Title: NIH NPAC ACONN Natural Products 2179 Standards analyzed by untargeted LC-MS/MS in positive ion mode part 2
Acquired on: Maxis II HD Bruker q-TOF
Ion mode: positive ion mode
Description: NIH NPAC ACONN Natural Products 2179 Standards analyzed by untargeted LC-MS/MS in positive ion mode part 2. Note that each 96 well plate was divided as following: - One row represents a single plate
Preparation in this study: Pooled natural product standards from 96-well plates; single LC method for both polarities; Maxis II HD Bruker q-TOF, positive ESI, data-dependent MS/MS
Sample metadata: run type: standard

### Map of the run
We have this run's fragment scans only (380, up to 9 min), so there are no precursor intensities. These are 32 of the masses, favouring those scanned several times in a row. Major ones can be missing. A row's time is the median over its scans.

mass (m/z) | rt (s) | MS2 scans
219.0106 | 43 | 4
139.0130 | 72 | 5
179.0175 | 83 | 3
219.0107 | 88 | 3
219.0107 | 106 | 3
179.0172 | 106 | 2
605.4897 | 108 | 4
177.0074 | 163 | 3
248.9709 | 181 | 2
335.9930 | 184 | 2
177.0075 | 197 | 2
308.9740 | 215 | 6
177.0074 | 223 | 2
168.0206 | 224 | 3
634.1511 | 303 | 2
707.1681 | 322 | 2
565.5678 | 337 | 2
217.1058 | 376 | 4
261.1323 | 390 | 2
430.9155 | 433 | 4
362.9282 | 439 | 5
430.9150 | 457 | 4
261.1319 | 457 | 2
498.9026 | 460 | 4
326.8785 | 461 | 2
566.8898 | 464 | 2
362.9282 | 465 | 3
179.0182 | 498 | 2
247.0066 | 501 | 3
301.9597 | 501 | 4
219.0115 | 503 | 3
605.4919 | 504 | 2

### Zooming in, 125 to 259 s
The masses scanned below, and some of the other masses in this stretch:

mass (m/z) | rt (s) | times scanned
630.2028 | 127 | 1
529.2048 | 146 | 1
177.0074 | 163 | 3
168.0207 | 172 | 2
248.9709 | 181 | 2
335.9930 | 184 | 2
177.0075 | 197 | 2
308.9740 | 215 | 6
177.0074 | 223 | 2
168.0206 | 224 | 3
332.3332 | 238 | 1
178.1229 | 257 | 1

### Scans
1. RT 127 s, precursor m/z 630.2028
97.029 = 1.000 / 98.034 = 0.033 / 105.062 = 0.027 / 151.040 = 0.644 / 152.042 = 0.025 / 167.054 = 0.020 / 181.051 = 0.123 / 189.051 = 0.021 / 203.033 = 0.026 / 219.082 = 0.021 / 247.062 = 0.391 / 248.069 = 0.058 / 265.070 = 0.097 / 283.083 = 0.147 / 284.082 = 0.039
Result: COc1cc(C(=O)OCC2(O)COC(OC3C(Oc4ccc(C(=O)O)cc4OC)OC(CO)C(O)C3O)C2O)ccc1O or a close isomer (C27H32O16, [M+NH4]+). Estimated probability 0.96. Likely class: Tannins.
Candidates for C27H32O16 [M+NH4]+, with the chance of each:
  COc1cc(C(=O)OCC2(O)COC(OC3C(Oc4ccc(C(=O)O)cc4OC)OC(CO)C(O)C3O)C2O)ccc1O: 0.29
  COC(=O)c1cc(OC2OC(CO)C(O)C(O)C2OC2OCC(O)(COC(=O)c3ccc(O)c(OC)c3)C2O)ccc1O: 0.04
  none of these: 0.67

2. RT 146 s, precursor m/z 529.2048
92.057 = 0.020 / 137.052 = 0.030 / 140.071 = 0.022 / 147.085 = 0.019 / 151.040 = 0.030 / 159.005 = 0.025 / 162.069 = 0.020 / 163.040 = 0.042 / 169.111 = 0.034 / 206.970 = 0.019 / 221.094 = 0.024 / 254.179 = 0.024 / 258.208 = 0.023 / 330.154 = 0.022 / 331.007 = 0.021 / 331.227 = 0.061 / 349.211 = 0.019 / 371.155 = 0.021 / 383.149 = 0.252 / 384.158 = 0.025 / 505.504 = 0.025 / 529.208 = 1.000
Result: Icariside E4, COc1cc(C2Oc3c(OC)cc(CCCO)cc3C2CO)ccc1OC1OC(C)C(O)C(O)C1O or a close isomer (C26H34O10, [M+Na]+). Estimated probability 1.00.

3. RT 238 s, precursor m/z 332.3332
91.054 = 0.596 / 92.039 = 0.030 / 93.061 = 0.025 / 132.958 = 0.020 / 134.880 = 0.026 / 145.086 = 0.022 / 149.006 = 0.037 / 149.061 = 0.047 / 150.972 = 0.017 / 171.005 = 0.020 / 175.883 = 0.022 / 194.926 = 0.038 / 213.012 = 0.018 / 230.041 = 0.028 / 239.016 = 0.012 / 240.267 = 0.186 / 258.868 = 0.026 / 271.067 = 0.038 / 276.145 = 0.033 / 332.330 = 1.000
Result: Ion formula C23H42N+; adduct and structure open. Estimated probability 1.00. Likely class: Benzene and substituted derivatives.

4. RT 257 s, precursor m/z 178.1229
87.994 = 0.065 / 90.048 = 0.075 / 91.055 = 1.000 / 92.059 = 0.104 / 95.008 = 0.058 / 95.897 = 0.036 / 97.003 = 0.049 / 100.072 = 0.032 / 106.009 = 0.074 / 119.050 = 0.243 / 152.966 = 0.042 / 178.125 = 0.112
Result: Ion formula C11H16NO+; adduct and structure open. Estimated probability 0.99.
Candidates for C11H16NO [M]+, with the chance of each:
  (2-formylphenyl)methyl-trimethylazanium, C[N+](C)(C)Cc1ccccc1C=O: 0.25
  (4-formylphenyl)methyl-trimethylazanium, C[N+](C)(C)Cc1ccc(C=O)cc1: 0.25
  trimethyl-(2-oxo-1-phenylethyl)azanium, C[N+](C)(C)C(C=O)c1ccccc1: 0.05
  trimethyl(phenacyl)azanium, C[N+](C)(C)CC(=O)c1ccccc1: 0.05
  none of these: 0.40

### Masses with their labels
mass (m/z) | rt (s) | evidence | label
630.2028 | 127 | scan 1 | COc1cc(C(=O)OCC2(O)COC(OC3C(Oc4ccc(C(=O)O)cc4OC)OC(CO)C(O)C3O)C2O)ccc1O or an isomer, C27H32O16 [M+NH4]+
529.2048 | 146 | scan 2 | Icariside E4 or an isomer, C26H34O10 [M+Na]+
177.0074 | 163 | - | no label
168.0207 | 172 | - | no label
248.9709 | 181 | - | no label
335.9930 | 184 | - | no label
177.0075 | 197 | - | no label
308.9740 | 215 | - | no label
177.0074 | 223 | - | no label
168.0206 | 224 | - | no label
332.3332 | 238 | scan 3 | C23H42N+
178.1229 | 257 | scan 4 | C11H16NO+